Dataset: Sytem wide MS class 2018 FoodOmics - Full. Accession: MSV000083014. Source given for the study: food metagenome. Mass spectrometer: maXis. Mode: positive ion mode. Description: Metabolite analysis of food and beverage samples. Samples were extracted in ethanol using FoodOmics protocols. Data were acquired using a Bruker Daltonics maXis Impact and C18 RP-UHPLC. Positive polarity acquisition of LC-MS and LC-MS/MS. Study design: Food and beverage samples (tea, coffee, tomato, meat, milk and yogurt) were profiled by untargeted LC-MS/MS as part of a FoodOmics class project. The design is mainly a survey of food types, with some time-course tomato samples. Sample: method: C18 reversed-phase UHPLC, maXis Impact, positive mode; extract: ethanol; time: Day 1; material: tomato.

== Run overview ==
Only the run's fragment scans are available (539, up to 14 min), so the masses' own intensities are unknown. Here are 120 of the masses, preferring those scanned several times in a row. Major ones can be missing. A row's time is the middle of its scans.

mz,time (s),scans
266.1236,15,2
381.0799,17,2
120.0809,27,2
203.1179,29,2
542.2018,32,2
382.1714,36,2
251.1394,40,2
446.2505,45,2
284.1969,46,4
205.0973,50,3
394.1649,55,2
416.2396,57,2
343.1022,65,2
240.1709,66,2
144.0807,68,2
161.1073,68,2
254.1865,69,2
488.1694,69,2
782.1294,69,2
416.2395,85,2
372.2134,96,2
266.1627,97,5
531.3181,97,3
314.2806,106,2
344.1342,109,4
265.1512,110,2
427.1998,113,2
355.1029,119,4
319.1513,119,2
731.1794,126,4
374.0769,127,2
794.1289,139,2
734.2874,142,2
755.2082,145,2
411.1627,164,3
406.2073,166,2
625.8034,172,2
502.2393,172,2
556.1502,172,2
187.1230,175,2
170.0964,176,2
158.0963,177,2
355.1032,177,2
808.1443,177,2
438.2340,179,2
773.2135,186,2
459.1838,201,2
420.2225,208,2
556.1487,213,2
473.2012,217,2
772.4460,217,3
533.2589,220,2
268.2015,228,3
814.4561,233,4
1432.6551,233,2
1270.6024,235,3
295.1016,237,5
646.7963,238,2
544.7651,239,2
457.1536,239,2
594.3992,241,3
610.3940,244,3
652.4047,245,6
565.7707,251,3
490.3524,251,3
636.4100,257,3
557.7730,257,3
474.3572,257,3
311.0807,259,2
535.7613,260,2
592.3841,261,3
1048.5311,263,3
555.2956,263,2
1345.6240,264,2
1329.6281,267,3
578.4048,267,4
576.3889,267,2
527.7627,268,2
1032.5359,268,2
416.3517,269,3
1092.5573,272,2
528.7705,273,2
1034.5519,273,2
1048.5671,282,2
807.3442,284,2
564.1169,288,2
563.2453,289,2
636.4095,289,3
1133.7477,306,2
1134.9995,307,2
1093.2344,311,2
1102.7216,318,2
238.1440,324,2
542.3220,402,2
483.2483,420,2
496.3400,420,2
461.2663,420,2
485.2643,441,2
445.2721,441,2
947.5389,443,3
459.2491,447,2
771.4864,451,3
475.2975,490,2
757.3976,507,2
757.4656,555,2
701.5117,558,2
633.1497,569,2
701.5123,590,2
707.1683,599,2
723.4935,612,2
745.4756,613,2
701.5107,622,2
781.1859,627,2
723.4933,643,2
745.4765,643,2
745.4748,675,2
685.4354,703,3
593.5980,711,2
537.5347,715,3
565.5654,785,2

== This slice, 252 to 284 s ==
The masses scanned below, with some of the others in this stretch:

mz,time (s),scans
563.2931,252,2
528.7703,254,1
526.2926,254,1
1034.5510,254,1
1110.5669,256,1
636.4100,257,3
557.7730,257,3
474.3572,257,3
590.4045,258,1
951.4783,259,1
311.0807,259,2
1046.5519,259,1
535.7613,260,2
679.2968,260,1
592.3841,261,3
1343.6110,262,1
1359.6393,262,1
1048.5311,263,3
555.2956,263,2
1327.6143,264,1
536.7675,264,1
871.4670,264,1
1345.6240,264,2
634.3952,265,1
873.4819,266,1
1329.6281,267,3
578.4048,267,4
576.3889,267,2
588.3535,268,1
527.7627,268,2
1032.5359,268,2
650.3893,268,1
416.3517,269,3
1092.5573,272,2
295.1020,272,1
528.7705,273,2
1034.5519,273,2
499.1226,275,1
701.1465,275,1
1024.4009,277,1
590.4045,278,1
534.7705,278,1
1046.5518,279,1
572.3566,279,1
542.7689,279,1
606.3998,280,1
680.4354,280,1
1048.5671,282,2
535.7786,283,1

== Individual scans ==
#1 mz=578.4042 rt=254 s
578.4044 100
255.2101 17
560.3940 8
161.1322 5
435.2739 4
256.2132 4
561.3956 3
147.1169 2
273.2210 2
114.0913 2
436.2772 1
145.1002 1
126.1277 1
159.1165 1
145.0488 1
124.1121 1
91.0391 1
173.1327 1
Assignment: The ion is C33H56NO7+. Class: Steroids and steroid derivatives.
Peak assignments: 91.0391 C3H7O3+ | 114.0913 C6H12NO+ | 124.1121 C8H14N+ | 126.1277 C8H16N+ | 145.0488 C6H9O4+ | 145.1002 C11H13+ | 147.1169 C11H15+ | 159.1165 C12H15+ | 161.1322 C12H17+ | 255.2101 C19H27+ | 273.2210 C19H29O+ | 435.2739 C25H39O6+ | 560.3940 C33H54NO6+ | 578.4044 C33H56NO7+ (precursor)

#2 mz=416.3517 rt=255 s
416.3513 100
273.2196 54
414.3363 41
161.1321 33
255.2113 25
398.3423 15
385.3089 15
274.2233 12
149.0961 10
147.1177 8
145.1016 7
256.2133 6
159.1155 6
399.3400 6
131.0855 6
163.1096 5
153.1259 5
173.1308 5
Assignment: [M+H]+ of C27H45NO2, probably Tomatidine, CC1CCC2(NC1)OC1CC3C4CCC5CC(O)CCC5(C)C4CCC3(C)C1C2C.

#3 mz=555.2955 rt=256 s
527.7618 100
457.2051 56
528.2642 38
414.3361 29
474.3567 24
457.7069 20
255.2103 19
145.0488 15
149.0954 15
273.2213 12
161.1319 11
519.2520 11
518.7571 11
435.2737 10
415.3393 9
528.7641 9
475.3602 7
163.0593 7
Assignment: Fragments with one fitting formula: 161.1319 C12H17+.

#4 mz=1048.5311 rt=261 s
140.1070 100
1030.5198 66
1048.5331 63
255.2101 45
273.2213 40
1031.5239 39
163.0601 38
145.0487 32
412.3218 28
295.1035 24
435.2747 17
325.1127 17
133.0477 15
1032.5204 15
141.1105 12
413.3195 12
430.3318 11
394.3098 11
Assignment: Likely formula C50H81NO22 ([M+H]+, ion C50H82NO22+). Class: Steroids and steroid derivatives.
Peak assignments: 140.1070 C8H14NO+ | 145.0487 C6H9O4+ | 163.0601 C6H11O5+ | 255.2101 C19H27+ | 273.2213 C19H29O+ | 325.1127 C12H21O10+ | 394.3098 C27H40NO+ | 412.3218 C27H42NO2+ | 413.3195 C31H41+ | 430.3318 C27H44NO3+ | 435.2747 C25H39O6+ | 1030.5198 C50H80NO21+ | 1048.5331 C50H82NO22+ (precursor)

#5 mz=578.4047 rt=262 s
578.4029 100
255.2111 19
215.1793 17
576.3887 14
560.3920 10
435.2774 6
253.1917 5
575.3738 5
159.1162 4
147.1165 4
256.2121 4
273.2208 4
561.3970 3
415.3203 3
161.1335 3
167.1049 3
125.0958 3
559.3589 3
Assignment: Ion formula probably C33H56NO7+.
Peak assignments: 125.0958 C8H13O+ | 147.1165 C11H15+ | 159.1162 C12H15+ | 215.1793 C16H23+ | 255.2111 C19H27+ | 273.2208 C19H29O+ | 415.3203 C27H43O3+ | 560.3920 C33H54NO6+ | 578.4029 C33H56NO7+ (precursor)
Possible structures for C33H55NO7 [M+H]+ (probability): CC1CCC2(NC1)OC1CC3C4CCC5CC(OC6OC(CO)C(O)C(O)C6O)CCC5(C)C4CCC3(C)C1C2C: 0.10 | Capsicastrine, CC1CCC(C(C)C2C(O)CC3C4CC=C5CC(OC6OC(CO)C(O)C(O)C6O)CCC5(C)C4CCC32C)NC1: 0.03 | none of these: 0.87

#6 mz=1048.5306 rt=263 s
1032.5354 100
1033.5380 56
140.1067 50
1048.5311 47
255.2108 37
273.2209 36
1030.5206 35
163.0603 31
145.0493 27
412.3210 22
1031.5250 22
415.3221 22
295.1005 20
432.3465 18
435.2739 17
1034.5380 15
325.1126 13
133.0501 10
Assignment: Likely formula C50H81NO22 ([M+H]+, ion C50H82NO22+). Class: Steroids and steroid derivatives.
Peak assignments: 133.0501 C5H9O4+ | 140.1067 C8H14NO+ | 145.0493 C6H9O4+ | 163.0603 C6H11O5+ | 255.2108 C19H27+ | 273.2209 C19H29O+ | 325.1126 C12H21O10+ | 412.3210 C27H42NO2+ | 415.3221 C30H41N+• | 432.3465 C27H46NO3+ | 435.2739 C25H39O6+ | 1030.5206 C50H80NO21+ | 1031.5250 C50H81NO21+• | 1048.5311 C50H82NO22+ (precursor)

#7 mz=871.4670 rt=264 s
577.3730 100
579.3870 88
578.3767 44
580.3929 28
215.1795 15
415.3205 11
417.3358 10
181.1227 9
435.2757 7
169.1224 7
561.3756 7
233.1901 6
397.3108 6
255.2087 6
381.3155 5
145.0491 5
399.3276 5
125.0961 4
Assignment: Ion formula probably C44H71O17+.
Peak assignments: 125.0961 C8H13O+ | 145.0491 C6H9O4+ | 169.1224 C10H17O2+ | 181.1227 C11H17O2+ | 215.1795 C16H23+ | 233.1901 C16H25O+ | 381.3155 C27H41O+ | 397.3108 C27H41O2+ | 415.3205 C27H43O3+ | 417.3358 C27H45O3+ | 577.3730 C33H53O8+ | 579.3870 C33H55O8+

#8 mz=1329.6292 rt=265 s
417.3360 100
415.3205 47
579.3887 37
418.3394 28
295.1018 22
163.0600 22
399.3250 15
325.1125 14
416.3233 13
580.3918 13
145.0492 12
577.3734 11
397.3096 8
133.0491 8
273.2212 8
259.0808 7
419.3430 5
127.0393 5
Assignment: Ion formula probably C61H101O31+.
Peak assignments: 127.0393 C6H7O3+ | 133.0491 C5H9O4+ | 145.0492 C6H9O4+ | 163.0600 C6H11O5+ | 259.0808 C11H15O7+ | 273.2212 C19H29O+ | 295.1018 C11H19O9+ | 325.1125 C12H21O10+ | 397.3096 C27H41O2+ | 399.3250 C27H43O2+ | 415.3205 C27H43O3+ | 417.3360 C27H45O3+

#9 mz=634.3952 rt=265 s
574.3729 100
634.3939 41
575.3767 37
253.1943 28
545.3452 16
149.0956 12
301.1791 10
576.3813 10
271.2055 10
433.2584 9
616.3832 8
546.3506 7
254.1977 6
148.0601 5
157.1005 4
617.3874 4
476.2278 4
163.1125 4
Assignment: Likely formula C35H55NO9 ([M+H]+, ion C35H56NO9+). Class: Steroids and steroid derivatives.
Peak assignments: 148.0601 C5H10NO4+ | 149.0956 C10H13O+ | 157.1005 C12H13+ | 253.1943 C19H25+ | 271.2055 C19H27O+ | 301.1791 C19H25O3+ | 433.2584 C25H37O6+ | 545.3452 C32H49O7+ | 574.3729 C33H52NO7+ | 616.3832 C35H54NO8+ | 634.3939 C35H56NO9+ (precursor)
Possible structures for C35H55NO9 [M+H]+ (probability): CC(=O)OC1CC(C)CNC12OC1CC3C4CC=C5CC(OC6OC(CO)C(O)C(O)C6O)CCC5(C)C4CCC3(C)C1C2C (in silico): 0.19 | none of these: 0.81

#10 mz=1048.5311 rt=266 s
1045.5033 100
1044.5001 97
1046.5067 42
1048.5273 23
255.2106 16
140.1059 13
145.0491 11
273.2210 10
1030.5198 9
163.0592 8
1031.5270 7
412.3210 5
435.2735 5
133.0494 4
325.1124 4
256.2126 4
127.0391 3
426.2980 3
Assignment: The ion is C50H82NO22+. This scan alone may not settle the call.

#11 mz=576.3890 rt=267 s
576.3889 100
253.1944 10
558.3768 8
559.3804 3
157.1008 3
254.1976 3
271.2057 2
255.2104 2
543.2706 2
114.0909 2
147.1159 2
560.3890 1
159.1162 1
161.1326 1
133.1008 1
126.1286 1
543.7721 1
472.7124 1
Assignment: [M+H]+ of C33H53NO7; a weak lead is 3beta-{O-glucopyranosyloxy}-22alphaN-spirosol-5-ene, CC1CCC2(NC1)OC1CC3C4CC=C5CC(OC6OC(CO)C(O)C(O)C6O)CCC5(C)C4CCC3(C)C1C2C or something close to it. Class: Steroids and steroid derivatives.
Peak assignments: 114.0909 C6H12NO+ | 126.1286 C8H16N+ | 133.1008 C10H13+ | 147.1159 C11H15+ | 157.1008 C12H13+ | 159.1162 C12H15+ | 161.1326 C12H17+ | 253.1944 C19H25+ | 255.2104 C19H27+ | 271.2057 C19H27O+ | 558.3768 C33H52NO6+ | 576.3889 C33H54NO7+ (precursor)

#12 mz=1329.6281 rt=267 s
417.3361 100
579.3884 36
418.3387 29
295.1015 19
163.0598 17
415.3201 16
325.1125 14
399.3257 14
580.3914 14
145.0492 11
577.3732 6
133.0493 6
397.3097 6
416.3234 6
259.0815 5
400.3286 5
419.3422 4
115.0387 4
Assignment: Ion formula probably C61H101O31+.
Peak assignments: 133.0493 C5H9O4+ | 145.0492 C6H9O4+ | 163.0598 C6H11O5+ | 259.0815 C11H15O7+ | 295.1015 C11H19O9+ | 325.1125 C12H21O10+ | 397.3097 C27H41O2+ | 399.3257 C27H43O2+ | 415.3201 C27H43O3+ | 417.3361 C27H45O3+

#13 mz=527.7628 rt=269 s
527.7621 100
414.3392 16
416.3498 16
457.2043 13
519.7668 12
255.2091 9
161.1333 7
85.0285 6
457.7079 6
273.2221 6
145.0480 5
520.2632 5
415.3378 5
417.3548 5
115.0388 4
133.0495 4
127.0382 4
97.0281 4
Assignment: Fragments with one fitting formula: 133.0495 C5H9O4+, 115.0388 C5H7O3+, 97.0281 C5H5O2+, 85.0285 C4H5O2+.

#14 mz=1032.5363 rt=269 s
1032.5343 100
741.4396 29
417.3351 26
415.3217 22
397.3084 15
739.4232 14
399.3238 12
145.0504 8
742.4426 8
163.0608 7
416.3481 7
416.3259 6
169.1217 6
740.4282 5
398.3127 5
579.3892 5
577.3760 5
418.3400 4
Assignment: [M+H]+ of C50H81NO21; a weak lead is Dehydrotomatine, CC1CCC2(NC1)OC1CC3C4CC=C5CC(OC6OC(CO)C(OC7OC(CO)C(O)C(OC8OCC(O)C(O)C8O)C7OC7OC(CO)C(O)C(O)C7O)C(O)C6O)CCC5(C)C4CCC3(C)C1C2C or something close to it.
Peak assignments: 163.0608 C6H11O5+ | 169.1217 C10H17O2+ | 397.3084 C27H41O2+ | 399.3238 C27H43O2+ | 415.3217 C27H43O3+ | 417.3351 C27H45O3+ | 577.3760 C36H51NO5+• | 579.3892 C33H55O8+ | 739.4232 C39H63O13+ | 741.4396 C39H65O13+ | 1032.5343 C50H82NO21+ (precursor)

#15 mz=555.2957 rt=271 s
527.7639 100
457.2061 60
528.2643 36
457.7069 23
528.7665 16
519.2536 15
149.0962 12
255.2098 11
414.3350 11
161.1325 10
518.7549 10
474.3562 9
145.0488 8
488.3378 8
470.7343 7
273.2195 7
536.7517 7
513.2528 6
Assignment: Fragments with one fitting formula: 161.1325 C12H17+, 149.0962 C10H13O+.

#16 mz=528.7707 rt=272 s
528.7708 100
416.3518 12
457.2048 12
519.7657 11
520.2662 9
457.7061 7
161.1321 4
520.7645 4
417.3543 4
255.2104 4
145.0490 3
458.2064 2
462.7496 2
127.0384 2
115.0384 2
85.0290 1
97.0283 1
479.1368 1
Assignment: Fragments with one fitting formula: 161.1321 C12H17+, 115.0384 C5H7O3+, 97.0283 C5H5O2+.

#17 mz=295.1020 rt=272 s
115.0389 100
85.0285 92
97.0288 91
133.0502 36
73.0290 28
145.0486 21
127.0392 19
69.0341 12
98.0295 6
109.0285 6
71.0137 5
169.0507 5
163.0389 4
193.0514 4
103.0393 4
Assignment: The ion is C11H19O9+.
Peak assignments: 69.0341 C4H5O+ | 71.0137 C3H3O2+ | 73.0290 C3H5O2+ | 85.0285 C4H5O2+ | 97.0288 C5H5O2+ | 103.0393 C4H7O3+ | 109.0285 C6H5O2+ | 115.0389 C5H7O3+ | 127.0392 C6H7O3+ | 133.0502 C5H9O4+ | 145.0486 C6H9O4+ | 163.0389 C9H7O3+

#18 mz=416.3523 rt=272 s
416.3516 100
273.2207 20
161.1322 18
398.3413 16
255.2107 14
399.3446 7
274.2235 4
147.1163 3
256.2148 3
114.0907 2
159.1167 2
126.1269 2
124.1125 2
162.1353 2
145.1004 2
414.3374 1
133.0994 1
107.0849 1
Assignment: Neutral formula C27H45NO2 ([M+H]+); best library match Tomatidine, SMILES CC1CCC2(NC1)OC1CC3C4CCC5CC(O)CCC5(C)C4CCC3(C)C1C2C. Regioisomers cannot be ruled out by MS2.
Peak assignments: 107.0849 C8H11+ | 114.0907 C6H12NO+ | 124.1125 C8H14N+ | 126.1269 C8H16N+ | 145.1004 C11H13+ | 147.1163 C11H15+ | 159.1167 C12H15+ | 161.1322 C12H17+ | 255.2107 C19H27+ | 273.2207 C19H29O+ | 398.3413 C27H44NO+ | 416.3516 C27H46NO2+ (precursor)

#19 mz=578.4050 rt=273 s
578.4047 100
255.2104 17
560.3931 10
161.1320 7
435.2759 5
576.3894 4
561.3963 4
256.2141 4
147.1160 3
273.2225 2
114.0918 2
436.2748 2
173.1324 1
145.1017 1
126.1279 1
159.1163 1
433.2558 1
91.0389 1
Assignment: Likely CC1CCC2(NC1)OC1CC3C4CCC5CC(OC6OC(CO)C(O)C(O)C6O)CCC5(C)C4CCC3(C)C1C2C or a close isomer (C33H55NO7, [M+H]+). Class: Steroids and steroid derivatives.
Peak assignments: 91.0389 C3H7O3+ | 114.0918 C6H12NO+ | 126.1279 C8H16N+ | 145.1017 C11H13+ | 147.1160 C11H15+ | 159.1163 C12H15+ | 161.1320 C12H17+ | 173.1324 C13H17+ | 255.2104 C19H27+ | 560.3931 C33H54NO6+ | 578.4047 C33H56NO7+ (precursor)

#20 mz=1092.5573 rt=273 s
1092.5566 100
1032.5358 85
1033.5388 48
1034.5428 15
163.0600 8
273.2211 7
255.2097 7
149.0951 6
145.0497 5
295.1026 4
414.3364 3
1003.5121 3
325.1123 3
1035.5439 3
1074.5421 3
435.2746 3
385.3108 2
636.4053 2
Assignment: Ion formula probably C52H86NO23+.
Peak assignments: 145.0497 C6H9O4+ | 149.0951 C10H13O+ | 163.0600 C6H11O5+ | 255.2097 C19H27+ | 273.2211 C19H29O+ | 295.1026 C11H19O9+ | 1032.5358 C50H82NO21+ | 1092.5566 C52H86NO23+ (precursor)
Possible structures for C52H85NO23 [M+H]+ (probability): CC(=O)OC1CC(C)CNC12OC1CC3C4CCC5CC(OC6OC(CO)C(OC7OC(CO)C(O)C(OC8OCC(O)C(O)C8O)C7OC7OC(CO)C(O)C(O)C7O)C(O)C6O)CCC5(C)C4CCC3(C)C1C2C: 0.40 | none of these: 0.60

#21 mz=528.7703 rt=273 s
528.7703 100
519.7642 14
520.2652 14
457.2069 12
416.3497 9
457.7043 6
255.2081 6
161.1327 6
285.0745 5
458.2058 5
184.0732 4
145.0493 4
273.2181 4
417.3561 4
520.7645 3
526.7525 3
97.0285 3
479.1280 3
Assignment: Fragments with one fitting formula: 161.1327 C12H17+, 145.0493 C6H9O4+, 97.0285 C5H5O2+.

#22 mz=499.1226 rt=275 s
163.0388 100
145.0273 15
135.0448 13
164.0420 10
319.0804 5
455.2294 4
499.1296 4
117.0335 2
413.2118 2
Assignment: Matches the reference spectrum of Isochlorogenic acid A. Formula C25H24O12, ion [M+H-H2O]+, structure O=C(C=Cc1ccc(O)c(O)c1)OC1CC(O)(C(=O)O)CC(OC(=O)C=Cc2ccc(O)c(O)c2)C1O. The spectrum does not separate it from Cynarin (O=C(C=Cc1ccc(O)c(O)c1)OC1CC(OC(=O)C=Cc2ccc(O)c(O)c2)(C(=O)O)CC(O)C1O). Class: Organic oxygen compounds / Organooxygen compounds.
Peak assignments: 117.0335 C8H5O+ | 135.0448 C8H7O2+ | 145.0273 C9H5O2+ | 163.0388 C9H7O3+ | 319.0804 C16H15O7+

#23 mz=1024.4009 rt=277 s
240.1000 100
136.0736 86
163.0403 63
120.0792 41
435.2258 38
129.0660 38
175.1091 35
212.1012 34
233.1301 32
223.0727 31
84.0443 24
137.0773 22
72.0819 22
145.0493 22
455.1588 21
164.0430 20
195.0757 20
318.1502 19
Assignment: Fragments with one fitting formula: 129.0660 C5H9N2O2+, 84.0443 C4H6NO+. Possible markers: 84.0443 (glutamate or glutamine fragment).

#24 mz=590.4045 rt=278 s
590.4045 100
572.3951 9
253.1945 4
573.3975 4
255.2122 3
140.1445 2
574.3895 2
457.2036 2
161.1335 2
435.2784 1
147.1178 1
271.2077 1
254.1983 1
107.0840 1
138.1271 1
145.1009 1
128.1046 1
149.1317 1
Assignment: The ion is C34H56NO7+.

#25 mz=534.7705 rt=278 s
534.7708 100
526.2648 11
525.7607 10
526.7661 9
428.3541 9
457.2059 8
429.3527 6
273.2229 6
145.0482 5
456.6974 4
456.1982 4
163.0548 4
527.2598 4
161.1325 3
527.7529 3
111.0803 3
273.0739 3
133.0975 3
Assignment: Fragments with one fitting formula: 161.1325 C12H17+, 133.0975 C5H13N2O2+, 111.0803 C7H11O+.

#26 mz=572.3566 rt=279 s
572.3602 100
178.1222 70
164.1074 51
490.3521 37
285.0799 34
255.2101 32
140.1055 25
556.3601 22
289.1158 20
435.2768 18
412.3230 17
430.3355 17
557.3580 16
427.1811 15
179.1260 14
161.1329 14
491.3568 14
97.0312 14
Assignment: Fragments with one fitting formula: 164.1074 C10H14NO+, 161.1329 C12H17+.

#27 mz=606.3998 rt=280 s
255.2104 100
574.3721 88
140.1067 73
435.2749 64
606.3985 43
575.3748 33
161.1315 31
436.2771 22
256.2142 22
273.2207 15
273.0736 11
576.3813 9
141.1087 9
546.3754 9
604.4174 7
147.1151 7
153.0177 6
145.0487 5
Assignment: Likely formula C34H55NO8 ([M+H]+, ion C34H56NO8+).
Peak assignments: 140.1067 C8H14NO+ | 145.0487 C6H9O4+ | 153.0177 C7H5O4+ | 161.1315 C12H17+ | 255.2104 C19H27+ | 273.2207 C19H29O+ | 435.2749 C25H39O6+ | 574.3721 C33H52NO7+ | 606.3985 C34H56NO8+ (precursor)

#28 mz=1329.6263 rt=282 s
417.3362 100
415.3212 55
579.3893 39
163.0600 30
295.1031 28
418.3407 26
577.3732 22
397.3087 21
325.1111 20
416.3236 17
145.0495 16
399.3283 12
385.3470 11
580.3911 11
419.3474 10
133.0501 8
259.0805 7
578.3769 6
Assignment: Ion formula probably C61H101O31+.
Peak assignments: 133.0501 C5H9O4+ | 145.0495 C6H9O4+ | 163.0600 C6H11O5+ | 259.0805 C11H15O7+ | 295.1031 C11H19O9+ | 385.3470 C27H45O+ | 397.3087 C27H41O2+ | 415.3212 C27H43O3+ | 417.3362 C27H45O3+

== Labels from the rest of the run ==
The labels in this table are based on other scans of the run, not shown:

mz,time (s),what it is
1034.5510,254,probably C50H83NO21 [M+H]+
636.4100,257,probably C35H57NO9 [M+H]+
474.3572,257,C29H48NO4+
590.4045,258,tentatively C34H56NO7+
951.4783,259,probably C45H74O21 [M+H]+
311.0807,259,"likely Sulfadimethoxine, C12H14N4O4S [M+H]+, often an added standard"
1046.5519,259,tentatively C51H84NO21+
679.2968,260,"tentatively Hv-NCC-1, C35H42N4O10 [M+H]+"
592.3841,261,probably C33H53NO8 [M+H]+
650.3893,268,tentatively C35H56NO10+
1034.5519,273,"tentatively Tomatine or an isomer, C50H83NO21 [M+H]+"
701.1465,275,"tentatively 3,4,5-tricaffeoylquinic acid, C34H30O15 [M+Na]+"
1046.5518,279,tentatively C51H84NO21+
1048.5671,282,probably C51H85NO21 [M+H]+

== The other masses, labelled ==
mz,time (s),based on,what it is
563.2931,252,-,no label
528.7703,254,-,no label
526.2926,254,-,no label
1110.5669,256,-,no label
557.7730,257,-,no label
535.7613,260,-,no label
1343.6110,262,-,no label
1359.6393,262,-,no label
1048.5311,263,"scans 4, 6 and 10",probably C50H81NO22 [M+H]+
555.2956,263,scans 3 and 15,no label
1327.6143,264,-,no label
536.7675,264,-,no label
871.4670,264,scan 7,tentatively C44H71O17+
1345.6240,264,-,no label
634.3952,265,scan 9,probably C35H55NO9 [M+H]+
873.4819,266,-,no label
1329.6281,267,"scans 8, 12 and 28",tentatively C61H101O31+
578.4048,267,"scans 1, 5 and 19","likely CC1CCC2(NC1)OC1CC3C4CCC5CC(OC6OC(CO)C(O)C(O)C6O)CCC5(C)C4CCC3(C)C1C2C or an isomer, C33H55NO7 [M+H]+"
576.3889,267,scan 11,"tentatively 3beta-{O-glucopyranosyloxy}-22alphaN-spirosol-5-ene or an isomer, C33H53NO7 [M+H]+"
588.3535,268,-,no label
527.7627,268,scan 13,no label
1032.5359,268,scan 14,"tentatively Dehydrotomatine or an isomer, C50H81NO21 [M+H]+"
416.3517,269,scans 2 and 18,"likely Tomatidine, C27H45NO2 [M+H]+"
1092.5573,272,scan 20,tentatively C52H86NO23+
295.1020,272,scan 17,C11H19O9+
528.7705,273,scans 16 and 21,no label
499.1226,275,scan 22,"putatively Isochlorogenic acid A or an isomer, C25H24O12 [M+H-H2O]+"
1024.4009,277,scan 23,no label
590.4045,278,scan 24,probably C34H56NO7+
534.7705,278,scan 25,no label
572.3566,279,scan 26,no label
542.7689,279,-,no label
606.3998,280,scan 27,probably C34H55NO8 [M+H]+
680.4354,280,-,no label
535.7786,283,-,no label